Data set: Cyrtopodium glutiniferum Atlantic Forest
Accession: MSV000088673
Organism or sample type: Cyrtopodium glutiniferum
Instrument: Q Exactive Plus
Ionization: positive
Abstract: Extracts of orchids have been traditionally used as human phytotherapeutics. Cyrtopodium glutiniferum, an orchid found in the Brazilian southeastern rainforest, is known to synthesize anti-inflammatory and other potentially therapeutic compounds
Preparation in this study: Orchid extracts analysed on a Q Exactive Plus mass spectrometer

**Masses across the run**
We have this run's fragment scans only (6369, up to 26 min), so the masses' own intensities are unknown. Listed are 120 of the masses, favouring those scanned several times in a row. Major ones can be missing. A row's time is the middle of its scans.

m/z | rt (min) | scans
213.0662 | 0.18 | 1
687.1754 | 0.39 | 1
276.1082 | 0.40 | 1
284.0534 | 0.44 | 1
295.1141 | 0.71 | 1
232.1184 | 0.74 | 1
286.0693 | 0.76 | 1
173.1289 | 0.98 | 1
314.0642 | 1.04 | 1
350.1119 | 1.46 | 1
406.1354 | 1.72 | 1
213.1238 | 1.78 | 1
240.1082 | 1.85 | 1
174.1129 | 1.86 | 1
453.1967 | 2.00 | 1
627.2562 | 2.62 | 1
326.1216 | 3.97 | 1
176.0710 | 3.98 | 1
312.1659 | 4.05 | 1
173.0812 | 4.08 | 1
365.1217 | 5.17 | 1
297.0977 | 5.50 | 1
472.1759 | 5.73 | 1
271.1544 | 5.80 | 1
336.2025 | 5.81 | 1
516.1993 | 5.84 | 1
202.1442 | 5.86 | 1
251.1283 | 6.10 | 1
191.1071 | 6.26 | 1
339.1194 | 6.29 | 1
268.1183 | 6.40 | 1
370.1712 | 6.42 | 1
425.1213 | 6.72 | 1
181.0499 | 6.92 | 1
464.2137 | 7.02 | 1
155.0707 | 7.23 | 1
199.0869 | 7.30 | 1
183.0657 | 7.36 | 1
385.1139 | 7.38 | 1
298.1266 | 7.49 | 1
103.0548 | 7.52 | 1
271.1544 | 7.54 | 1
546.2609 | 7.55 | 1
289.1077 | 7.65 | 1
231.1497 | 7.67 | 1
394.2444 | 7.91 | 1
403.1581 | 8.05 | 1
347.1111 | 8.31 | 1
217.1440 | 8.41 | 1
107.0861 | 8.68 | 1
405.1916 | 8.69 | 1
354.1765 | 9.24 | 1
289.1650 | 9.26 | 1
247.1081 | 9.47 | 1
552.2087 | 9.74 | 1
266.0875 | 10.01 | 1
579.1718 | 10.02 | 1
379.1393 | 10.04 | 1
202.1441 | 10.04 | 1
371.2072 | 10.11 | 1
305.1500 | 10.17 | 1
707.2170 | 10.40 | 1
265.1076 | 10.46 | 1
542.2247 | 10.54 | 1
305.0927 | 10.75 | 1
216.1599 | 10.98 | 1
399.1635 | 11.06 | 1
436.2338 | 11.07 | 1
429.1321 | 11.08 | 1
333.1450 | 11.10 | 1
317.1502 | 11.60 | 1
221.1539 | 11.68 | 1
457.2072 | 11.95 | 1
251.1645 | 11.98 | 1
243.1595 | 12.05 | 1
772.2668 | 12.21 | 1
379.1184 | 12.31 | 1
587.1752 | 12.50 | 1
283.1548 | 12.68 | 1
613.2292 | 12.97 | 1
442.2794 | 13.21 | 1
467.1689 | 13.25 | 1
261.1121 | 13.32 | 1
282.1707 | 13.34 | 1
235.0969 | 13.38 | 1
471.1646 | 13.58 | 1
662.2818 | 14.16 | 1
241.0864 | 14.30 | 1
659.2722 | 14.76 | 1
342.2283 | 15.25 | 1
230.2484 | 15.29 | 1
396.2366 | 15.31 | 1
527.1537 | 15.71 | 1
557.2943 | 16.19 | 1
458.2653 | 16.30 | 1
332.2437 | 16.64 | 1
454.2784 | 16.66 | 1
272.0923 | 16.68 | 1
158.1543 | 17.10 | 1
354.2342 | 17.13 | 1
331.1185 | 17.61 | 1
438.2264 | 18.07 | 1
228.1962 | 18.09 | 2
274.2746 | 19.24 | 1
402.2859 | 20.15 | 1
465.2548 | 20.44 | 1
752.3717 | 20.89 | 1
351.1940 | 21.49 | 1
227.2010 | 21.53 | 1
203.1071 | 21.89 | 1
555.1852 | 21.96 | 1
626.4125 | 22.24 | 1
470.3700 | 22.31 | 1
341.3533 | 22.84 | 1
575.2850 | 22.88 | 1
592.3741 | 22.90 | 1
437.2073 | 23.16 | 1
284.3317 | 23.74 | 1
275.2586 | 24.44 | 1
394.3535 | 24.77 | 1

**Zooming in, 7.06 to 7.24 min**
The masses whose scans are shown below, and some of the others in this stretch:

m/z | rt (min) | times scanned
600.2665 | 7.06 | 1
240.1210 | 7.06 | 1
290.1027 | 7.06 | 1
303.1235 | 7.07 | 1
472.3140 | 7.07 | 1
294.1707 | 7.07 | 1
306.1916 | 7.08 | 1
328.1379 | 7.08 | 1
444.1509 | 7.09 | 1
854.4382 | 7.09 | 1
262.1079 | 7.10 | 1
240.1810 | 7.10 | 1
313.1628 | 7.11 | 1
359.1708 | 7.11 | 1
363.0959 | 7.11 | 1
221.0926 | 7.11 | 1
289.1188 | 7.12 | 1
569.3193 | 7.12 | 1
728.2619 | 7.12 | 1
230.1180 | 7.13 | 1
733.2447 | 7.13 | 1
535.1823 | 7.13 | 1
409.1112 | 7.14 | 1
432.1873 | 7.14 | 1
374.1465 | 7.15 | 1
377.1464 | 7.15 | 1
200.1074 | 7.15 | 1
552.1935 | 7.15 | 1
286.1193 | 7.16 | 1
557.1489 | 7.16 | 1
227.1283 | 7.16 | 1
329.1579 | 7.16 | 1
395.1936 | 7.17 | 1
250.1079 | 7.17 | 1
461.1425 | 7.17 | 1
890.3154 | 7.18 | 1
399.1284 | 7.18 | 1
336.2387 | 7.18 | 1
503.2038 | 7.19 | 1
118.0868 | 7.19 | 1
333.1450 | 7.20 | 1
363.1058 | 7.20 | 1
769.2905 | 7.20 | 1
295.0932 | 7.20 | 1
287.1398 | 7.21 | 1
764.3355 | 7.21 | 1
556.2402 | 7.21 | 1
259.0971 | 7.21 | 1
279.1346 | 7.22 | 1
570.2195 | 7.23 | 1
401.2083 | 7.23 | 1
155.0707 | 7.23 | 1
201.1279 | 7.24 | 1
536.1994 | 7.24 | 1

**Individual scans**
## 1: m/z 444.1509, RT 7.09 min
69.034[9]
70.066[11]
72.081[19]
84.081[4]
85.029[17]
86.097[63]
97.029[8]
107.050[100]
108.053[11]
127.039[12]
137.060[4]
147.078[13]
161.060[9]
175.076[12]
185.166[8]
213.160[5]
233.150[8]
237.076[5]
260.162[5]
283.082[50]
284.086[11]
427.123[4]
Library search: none. No confident formula. Small ions: 147.078 C5H11N2O3+, 127.039 C6H7O3+, 107.050 C7H7O+, 97.029 C5H5O2+, 86.097 C5H12N+, 85.029 C4H5O2+, 72.081 C4H10N+, 70.066 C4H8N+, 69.034 C4H5O+.

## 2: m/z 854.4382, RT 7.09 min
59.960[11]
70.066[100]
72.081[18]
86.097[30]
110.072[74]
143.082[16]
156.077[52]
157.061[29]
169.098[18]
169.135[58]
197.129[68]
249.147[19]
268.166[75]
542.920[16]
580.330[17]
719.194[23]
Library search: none. No confident formula. Small ions: 169.135 C9H17N2O+, 169.098 C8H13N2O2+, 157.061 C6H9N2O3+, 156.077 C6H10N3O2+, 143.082 C6H11N2O2+, 110.072 C5H8N3+, 86.097 C5H12N+, 72.081 C4H10N+, 70.066 C4H8N+.

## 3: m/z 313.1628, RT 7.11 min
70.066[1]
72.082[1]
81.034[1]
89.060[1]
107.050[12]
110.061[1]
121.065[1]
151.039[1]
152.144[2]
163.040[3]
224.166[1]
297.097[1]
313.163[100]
C14H26NaO6+; most likely C14H26O6 as [M+Na]+. No structure assigned. This ion alone may not settle the call. Confidence 0.73.
Fragment ions: 313.163 C14H26NaO6+ (precursor); 151.039 C8H7O3+; 121.065 C8H9O+; 107.050 C7H7O+; 89.060 C4H9O2+; 81.034 C5H5O+

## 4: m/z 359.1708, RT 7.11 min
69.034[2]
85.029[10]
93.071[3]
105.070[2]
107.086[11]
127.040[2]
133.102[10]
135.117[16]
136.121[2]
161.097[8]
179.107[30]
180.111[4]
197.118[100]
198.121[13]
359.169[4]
Tentatively CC1(C)CC(OC2OC(CO)C(O)C(O)C2O)CC2(C)OC(=O)C=C12 or a related isomer (C17H26O8, [M+H]+). Confidence 0.61.
Fragment ions: 359.169 C17H27O8+ (precursor); 197.118 C11H17O3+; 179.107 C11H15O2+; 161.097 C11H13O+; 135.117 C10H15+; 133.102 C10H13+; 107.086 C8H11+; 85.029 C4H5O2+

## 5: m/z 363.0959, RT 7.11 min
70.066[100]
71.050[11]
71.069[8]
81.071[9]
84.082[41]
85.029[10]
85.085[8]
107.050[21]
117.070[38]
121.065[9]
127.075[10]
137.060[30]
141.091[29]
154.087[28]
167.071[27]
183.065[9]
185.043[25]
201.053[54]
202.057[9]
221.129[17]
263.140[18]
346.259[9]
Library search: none. No confident formula. Small ions: 154.087 C8H12NO2+, 141.091 C8H13O2+, 121.065 C8H9O+, 117.070 C9H9+, 107.050 C7H7O+, 85.029 C4H5O2+, 84.082 C5H10N+, 81.071 C6H9+, 71.050 C4H7O+.

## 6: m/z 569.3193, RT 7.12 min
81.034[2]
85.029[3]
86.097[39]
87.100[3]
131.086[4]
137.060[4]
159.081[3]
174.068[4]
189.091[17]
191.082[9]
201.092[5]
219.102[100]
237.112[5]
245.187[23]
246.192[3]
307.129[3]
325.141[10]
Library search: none. Formula candidates: C27H45N4O9+ 0.17. Small ions: 86.097 C5H12N+.

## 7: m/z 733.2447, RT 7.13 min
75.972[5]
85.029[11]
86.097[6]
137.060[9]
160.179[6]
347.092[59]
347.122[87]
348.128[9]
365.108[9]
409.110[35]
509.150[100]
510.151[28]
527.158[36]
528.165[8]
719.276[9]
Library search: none. No confident formula. Small ions: 86.097 C5H12N+, 85.029 C4H5O2+.

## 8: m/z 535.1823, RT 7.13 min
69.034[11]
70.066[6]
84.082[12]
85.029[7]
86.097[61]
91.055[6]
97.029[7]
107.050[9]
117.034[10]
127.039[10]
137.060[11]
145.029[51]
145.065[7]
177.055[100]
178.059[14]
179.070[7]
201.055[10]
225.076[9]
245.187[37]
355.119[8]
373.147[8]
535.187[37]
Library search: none. No confident formula. Small ions: 145.065 C10H9O+, 127.039 C6H7O3+, 107.050 C7H7O+, 97.029 C5H5O2+, 91.055 C7H7+, 86.097 C5H12N+, 85.029 C4H5O2+, 84.082 C5H10N+, 69.034 C4H5O+.

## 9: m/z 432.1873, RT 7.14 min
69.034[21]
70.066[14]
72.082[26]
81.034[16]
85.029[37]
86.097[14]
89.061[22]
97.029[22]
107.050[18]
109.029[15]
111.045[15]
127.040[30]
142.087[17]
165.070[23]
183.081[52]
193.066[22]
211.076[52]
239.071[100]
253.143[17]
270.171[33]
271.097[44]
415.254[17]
Ion formula C19H30NO10+; adduct and structure open. This scan alone may not settle the call. Confidence 0.95.
Fragment ions: 271.097 C16H15O4+; 270.171 C14H24NO4+; 211.076 C14H11O2+; 193.066 C14H9O+; 183.081 C13H11O+; 165.070 C13H9+; 127.040 C6H7O3+; 111.045 C6H7O2+; 109.029 C6H5O2+; 107.050 C7H7O+; 97.029 C5H5O2+; 89.061 C4H9O2+; 85.029 C4H5O2+; 81.034 C5H5O+; 69.034 C4H5O+

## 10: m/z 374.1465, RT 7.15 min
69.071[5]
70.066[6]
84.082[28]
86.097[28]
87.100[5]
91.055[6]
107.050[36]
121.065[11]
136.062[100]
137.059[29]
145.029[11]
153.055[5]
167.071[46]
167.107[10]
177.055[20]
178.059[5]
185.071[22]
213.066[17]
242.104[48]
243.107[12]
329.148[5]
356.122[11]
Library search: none. Formula candidates: C17H20N5O5+ 0.48. Precursor loses C5H8O4 to 242.104. Small ions: 136.062 C5H6N5+, 107.050 C7H7O+, 91.055 C7H7+, 86.097 C5H12N+, 84.082 C5H10N+, 70.066 C4H8N+.

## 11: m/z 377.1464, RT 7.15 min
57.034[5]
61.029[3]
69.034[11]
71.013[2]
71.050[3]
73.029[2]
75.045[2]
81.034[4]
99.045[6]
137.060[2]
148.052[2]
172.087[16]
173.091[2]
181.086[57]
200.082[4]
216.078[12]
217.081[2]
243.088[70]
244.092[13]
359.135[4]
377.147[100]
Formula C17H20N4O6, ion [M+H]+. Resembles Riboflavin (c1c(C)c(C)cc2nc3c(=O)[nH]c(=O)nc-3n(CC(O)C(O)C(O)CO)c12) but not peak for peak; possibly an isomer.
Fragment ions: 377.147 C17H21N4O6+ (precursor); 216.078 C11H10N3O2+; 200.082 C11H10N3O+; 172.087 C10H10N3+; 99.045 C5H7O2+; 81.034 C5H5O+; 75.045 C3H7O2+; 73.029 C3H5O2+; 71.050 C4H7O+; 71.013 C3H3O2+; 69.034 C4H5O+; 61.029 C2H5O2+; 57.034 C3H5O+

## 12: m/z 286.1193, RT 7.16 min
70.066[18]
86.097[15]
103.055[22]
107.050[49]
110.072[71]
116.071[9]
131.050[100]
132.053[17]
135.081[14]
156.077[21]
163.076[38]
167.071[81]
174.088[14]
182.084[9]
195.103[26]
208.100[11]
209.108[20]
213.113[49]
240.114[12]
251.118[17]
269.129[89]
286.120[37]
C15H16N3O3+; most likely C15H15N3O3 as [M+H]+. No structure assigned. Confidence 0.76.
Fragment ions: 286.120 C15H16N3O3+ (precursor); 240.114 C14H14N3O+ (CH2O2 lost); 209.108 C14H13N2+ (CH3NO3 lost); 208.100 C14H12N2+•; 167.071 C9H11O3+; 163.076 C10H11O2+; 156.077 C6H10N3O2+; 135.081 C9H11O+; 131.050 C9H7O+; 116.071 C5H10NO2+; 110.072 C5H8N3+; 107.050 C7H7O+; 103.055 C8H7+; 70.066 C4H8N+

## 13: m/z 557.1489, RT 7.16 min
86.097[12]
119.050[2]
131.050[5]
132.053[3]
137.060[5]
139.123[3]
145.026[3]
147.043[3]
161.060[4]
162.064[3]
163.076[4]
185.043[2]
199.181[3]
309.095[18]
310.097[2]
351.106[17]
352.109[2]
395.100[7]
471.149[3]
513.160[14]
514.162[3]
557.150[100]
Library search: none. No confident formula. Precursor loses CO2 to 513.160, C3H2O3 to 471.149. Small ions: 139.123 C8H15N2+, 137.060 C8H9O2+, 86.097 C5H12N+.

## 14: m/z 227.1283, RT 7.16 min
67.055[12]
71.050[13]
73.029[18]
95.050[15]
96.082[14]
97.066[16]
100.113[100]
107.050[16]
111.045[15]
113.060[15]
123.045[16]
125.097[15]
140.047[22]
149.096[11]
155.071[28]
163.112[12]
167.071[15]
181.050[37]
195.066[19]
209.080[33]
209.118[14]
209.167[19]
C12H19O4+; most likely C12H18O4 as [M+H]+. No structure assigned. Confidence 0.95.
Fragment ions: 209.118 C12H17O3+ (H2O lost); 167.071 C9H11O3+ (C3H8O lost); 163.112 C11H15O+ (CH2O2 + H2O lost); 155.071 C8H11O3+ (C4H8O lost); 149.096 C10H13O+ (C2H6O3 lost); 140.047 C7H8O3+•; 125.097 C8H13O+; 123.045 C7H7O2+; 113.060 C6H9O2+; 111.045 C6H7O2+; 107.050 C7H7O+; 97.066 C6H9O+; 95.050 C6H7O+; 73.029 C3H5O2+; 71.050 C4H7O+; 67.055 C5H7+

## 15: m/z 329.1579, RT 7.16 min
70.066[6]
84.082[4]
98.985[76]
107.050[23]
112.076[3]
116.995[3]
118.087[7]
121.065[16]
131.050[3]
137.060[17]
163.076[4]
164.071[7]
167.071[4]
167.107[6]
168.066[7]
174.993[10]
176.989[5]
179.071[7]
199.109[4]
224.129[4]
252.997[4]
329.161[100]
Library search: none. Formula candidates: C14H26NaO7+ 0.16. Small ions: 168.066 C8H10NO3+, 121.065 C8H9O+, 118.087 C5H12NO2+, 107.050 C7H7O+, 84.082 C5H10N+.

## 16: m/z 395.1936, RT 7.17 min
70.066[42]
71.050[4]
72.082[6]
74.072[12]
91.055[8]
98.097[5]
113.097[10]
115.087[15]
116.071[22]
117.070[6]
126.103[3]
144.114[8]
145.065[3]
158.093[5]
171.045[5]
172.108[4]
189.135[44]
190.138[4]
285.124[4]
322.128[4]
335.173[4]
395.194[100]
C18H27N4O6+; most likely C18H26N4O6 as [M+H]+. No structure assigned. Confidence 0.79.
Fragment ions: 395.194 C18H27N4O6+ (precursor); 335.173 C16H23N4O4+ (C2H4O2 lost); 285.124 C16H17N2O3+; 189.135 C7H17N4O2+; 172.108 C7H14N3O2+; 171.045 C11H7O2+; 158.093 C6H12N3O2+; 145.065 C10H9O+; 144.114 C6H14N3O+; 126.103 C6H12N3+; 117.070 C9H9+; 116.071 C5H10NO2+; 115.087 C5H11N2O+; 113.097 C7H13O+; 98.097 C6H12N+; 91.055 C7H7+; 72.082 C4H10N+; 71.050 C4H7O+; 70.066 C4H8N+

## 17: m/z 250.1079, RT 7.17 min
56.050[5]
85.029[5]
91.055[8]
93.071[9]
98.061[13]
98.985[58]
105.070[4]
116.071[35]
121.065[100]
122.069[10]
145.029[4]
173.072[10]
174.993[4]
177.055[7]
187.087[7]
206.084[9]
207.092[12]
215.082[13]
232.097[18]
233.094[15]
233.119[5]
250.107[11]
Tentative composition C13H16NO4+. This ion alone may not settle the call. Confidence 0.87.
Fragment ions: 250.107 C13H16NO4+ (precursor); 177.055 C10H9O3+ (C3H7NO lost); 145.029 C9H5O2+; 121.065 C8H9O+; 116.071 C5H10NO2+; 105.070 C8H9+; 98.061 C5H8NO+; 93.071 C7H9+; 91.055 C7H7+; 85.029 C4H5O2+; 56.050 C3H6N+

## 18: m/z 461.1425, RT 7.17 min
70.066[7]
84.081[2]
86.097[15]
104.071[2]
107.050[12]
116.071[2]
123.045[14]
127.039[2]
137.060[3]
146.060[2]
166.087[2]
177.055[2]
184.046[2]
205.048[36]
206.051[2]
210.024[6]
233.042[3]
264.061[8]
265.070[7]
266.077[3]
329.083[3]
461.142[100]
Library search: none. No confident formula. Small ions: 127.039 C6H7O3+, 123.045 C7H7O2+, 116.071 C5H10NO2+, 107.050 C7H7O+, 104.071 C4H10NO2+, 86.097 C5H12N+, 84.081 C5H10N+, 70.066 C4H8N+.

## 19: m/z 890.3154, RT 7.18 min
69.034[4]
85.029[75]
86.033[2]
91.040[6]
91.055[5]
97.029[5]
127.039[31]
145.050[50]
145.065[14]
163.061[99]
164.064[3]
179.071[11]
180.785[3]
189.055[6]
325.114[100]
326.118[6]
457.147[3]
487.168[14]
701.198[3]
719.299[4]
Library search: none. No confident formula. Small ions: 145.050 C6H9O4+, 127.039 C6H7O3+, 97.029 C5H5O2+, 91.055 C7H7+, 91.040 C3H7O3+, 85.029 C4H5O2+.

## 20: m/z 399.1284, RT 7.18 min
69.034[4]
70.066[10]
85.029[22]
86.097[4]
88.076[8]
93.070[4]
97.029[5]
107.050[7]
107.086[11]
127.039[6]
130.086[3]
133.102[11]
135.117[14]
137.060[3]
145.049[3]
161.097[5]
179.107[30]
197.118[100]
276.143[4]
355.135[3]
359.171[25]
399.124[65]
Elutes with scan 11, and the two masses fit one molecule, C17H20N4O6, as [M+H]+ there and [M+Na]+ here. Without that clue: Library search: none. Formula candidates: C12H24N4O9P+ 0.09. Small ions: 161.097 C11H13O+, 135.117 C10H15+, 133.102 C10H13+, 127.039 C6H7O3+, 107.086 C8H11+, 107.050 C7H7O+, 97.029 C5H5O2+, 88.076 C4H10NO+, 85.029 C4H5O2+.

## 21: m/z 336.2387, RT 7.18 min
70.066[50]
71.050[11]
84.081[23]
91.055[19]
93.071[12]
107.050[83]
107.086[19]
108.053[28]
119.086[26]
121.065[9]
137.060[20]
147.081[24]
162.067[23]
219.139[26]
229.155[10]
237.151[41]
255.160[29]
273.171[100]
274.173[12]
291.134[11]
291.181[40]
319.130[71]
Tentative composition C16H34NO6+. Confidence 0.65.
Fragment ions: 291.181 C14H27O6+ (C2H7N lost); 273.171 C14H25O5+; 255.160 C14H23O4+; 237.151 C14H21O3+; 219.139 C14H19O2+; 162.067 C10H10O2+•; 147.081 C10H11O+; 137.060 C8H9O2+; 121.065 C8H9O+; 119.086 C9H11+; 107.086 C8H11+; 107.050 C7H7O+; 93.071 C7H9+; 91.055 C7H7+; 71.050 C4H7O+

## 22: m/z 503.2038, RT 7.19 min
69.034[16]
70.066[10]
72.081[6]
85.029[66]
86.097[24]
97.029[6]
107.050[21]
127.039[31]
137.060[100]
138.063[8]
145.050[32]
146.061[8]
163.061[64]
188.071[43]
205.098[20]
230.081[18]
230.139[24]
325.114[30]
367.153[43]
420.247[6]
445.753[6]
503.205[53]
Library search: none. No confident formula. Small ions: 163.061 C6H11O5+, 127.039 C6H7O3+, 107.050 C7H7O+, 97.029 C5H5O2+, 86.097 C5H12N+, 85.029 C4H5O2+, 72.081 C4H10N+, 70.066 C4H8N+, 69.034 C4H5O+.

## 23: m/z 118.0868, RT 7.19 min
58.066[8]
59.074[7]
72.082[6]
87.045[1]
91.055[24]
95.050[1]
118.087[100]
Ion formula C5H12NO2+; adduct and structure open.

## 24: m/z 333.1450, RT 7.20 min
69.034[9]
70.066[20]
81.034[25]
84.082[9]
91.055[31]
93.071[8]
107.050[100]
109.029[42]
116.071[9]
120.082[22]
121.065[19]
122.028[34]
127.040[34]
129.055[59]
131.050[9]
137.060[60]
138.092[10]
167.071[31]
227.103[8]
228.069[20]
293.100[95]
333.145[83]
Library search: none. No confident formula. Small ions: 138.092 C8H12NO+, 137.060 C8H9O2+, 129.055 C6H9O3+, 127.040 C6H7O3+, 121.065 C8H9O+, 120.082 C8H10N+, 116.071 C5H10NO2+, 109.029 C6H5O2+, 107.050 C7H7O+, 93.071 C7H9+, 91.055 C7H7+, 84.082 C5H10N+, 81.034 C5H5O+, 69.034 C4H5O+.

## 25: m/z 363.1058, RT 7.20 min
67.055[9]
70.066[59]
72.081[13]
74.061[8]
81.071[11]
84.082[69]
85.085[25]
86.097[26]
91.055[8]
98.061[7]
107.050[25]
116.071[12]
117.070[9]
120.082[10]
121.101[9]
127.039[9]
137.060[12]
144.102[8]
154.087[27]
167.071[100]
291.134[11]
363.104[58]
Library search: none. No confident formula. Small ions: 137.060 C8H9O2+, 127.039 C6H7O3+, 120.082 C8H10N+, 116.071 C5H10NO2+, 107.050 C7H7O+, 98.061 C5H8NO+, 91.055 C7H7+, 86.097 C5H12N+, 84.082 C5H10N+, 81.071 C6H9+, 74.061 C3H8NO+, 72.081 C4H10N+, 70.066 C4H8N+.

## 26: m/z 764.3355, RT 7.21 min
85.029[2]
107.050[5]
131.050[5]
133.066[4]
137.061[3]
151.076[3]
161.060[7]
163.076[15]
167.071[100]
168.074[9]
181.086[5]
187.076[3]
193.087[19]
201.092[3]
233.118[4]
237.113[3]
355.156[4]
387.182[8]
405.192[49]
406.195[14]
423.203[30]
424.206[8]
C34H54NO18+; most likely C34H50O18 as [M+NH4]+. No structure assigned. Confidence 0.99. Likely class: Lignan glycosides.
Fragment ions: 423.203 C22H31O8+; 405.192 C22H29O7+; 387.182 C22H27O6+; 193.087 C11H13O3+; 181.086 C10H13O3+; 167.071 C9H11O3+; 163.076 C10H11O2+; 161.060 C10H9O2+; 131.050 C9H7O+; 107.050 C7H7O+

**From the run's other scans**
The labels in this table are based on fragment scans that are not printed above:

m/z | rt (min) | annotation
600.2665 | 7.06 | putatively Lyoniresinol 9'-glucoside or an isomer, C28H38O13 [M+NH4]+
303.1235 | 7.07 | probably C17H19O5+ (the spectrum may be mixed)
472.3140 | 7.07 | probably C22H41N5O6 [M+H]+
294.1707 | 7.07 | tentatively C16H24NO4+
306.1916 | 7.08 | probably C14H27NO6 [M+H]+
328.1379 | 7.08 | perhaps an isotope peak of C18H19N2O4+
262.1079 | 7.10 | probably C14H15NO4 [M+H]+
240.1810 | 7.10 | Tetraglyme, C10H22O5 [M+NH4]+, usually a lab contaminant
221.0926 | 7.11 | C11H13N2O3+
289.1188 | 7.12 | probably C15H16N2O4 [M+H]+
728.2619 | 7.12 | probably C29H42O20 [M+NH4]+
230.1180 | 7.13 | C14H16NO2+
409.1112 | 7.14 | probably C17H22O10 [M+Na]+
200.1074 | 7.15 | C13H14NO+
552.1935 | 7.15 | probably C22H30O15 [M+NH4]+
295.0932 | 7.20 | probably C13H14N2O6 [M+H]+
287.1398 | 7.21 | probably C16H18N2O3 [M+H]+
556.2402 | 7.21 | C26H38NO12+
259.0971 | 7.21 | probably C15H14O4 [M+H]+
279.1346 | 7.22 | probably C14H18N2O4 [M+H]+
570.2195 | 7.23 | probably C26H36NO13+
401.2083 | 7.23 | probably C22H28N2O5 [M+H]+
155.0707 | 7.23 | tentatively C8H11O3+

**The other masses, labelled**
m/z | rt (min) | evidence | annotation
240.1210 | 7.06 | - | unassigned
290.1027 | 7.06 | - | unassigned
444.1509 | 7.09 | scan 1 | unassigned
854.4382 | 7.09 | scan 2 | unassigned
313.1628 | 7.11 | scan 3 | probably C14H26O6 [M+Na]+
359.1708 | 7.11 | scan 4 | tentatively CC1(C)CC(OC2OC(CO)C(O)C(O)C2O)CC2(C)OC(=O)C=C12 or an isomer, C17H26O8 [M+H]+
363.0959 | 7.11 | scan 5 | unassigned
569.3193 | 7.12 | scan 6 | unassigned
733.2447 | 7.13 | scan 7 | unassigned
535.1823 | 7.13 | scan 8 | unassigned
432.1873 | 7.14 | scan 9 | probably C19H30NO10+
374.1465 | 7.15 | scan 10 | unassigned
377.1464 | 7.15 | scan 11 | tentatively Riboflavin or an isomer, C17H20N4O6 [M+H]+
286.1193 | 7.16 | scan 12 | probably C15H15N3O3 [M+H]+
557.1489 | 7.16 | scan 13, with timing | probably [M+Na]+ of the molecule that gives 552.1935 (C22H30O15)
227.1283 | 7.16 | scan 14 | probably C12H18O4 [M+H]+
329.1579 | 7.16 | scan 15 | unassigned
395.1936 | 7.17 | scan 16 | probably C18H26N4O6 [M+H]+
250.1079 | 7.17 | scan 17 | tentatively C13H16NO4+
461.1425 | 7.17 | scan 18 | unassigned
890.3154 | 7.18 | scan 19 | unassigned
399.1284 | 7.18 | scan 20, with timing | probably [M+Na]+ of the molecule that gives 377.1464 (tentatively Riboflavin or an isomer)
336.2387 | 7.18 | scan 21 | tentatively C16H34NO6+
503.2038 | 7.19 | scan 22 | unassigned
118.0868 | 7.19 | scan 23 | probably C5H12NO2+
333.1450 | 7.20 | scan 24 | unassigned
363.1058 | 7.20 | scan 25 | unassigned
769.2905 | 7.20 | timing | probably [M+Na]+ of the molecule that gives 764.3355 (C34H50O18)
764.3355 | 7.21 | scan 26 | probably C34H50O18 [M+NH4]+
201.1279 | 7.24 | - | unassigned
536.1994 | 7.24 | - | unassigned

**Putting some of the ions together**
- At 7.15 min, 2 masses probably come from one molecule, tentatively Riboflavin or an isomer (C17H20N4O6): 377.1464 [M+H]+ and 399.1284 [M+Na]+.
- At 7.15 min, 2 masses probably come from one molecule, C22H30O15: 552.1935 [M+NH4]+ and 557.1489 [M+Na]+.
- At 7.21 min, 2 masses probably come from one molecule, C34H50O18: 764.3355 [M+NH4]+ and 769.2905 [M+Na]+.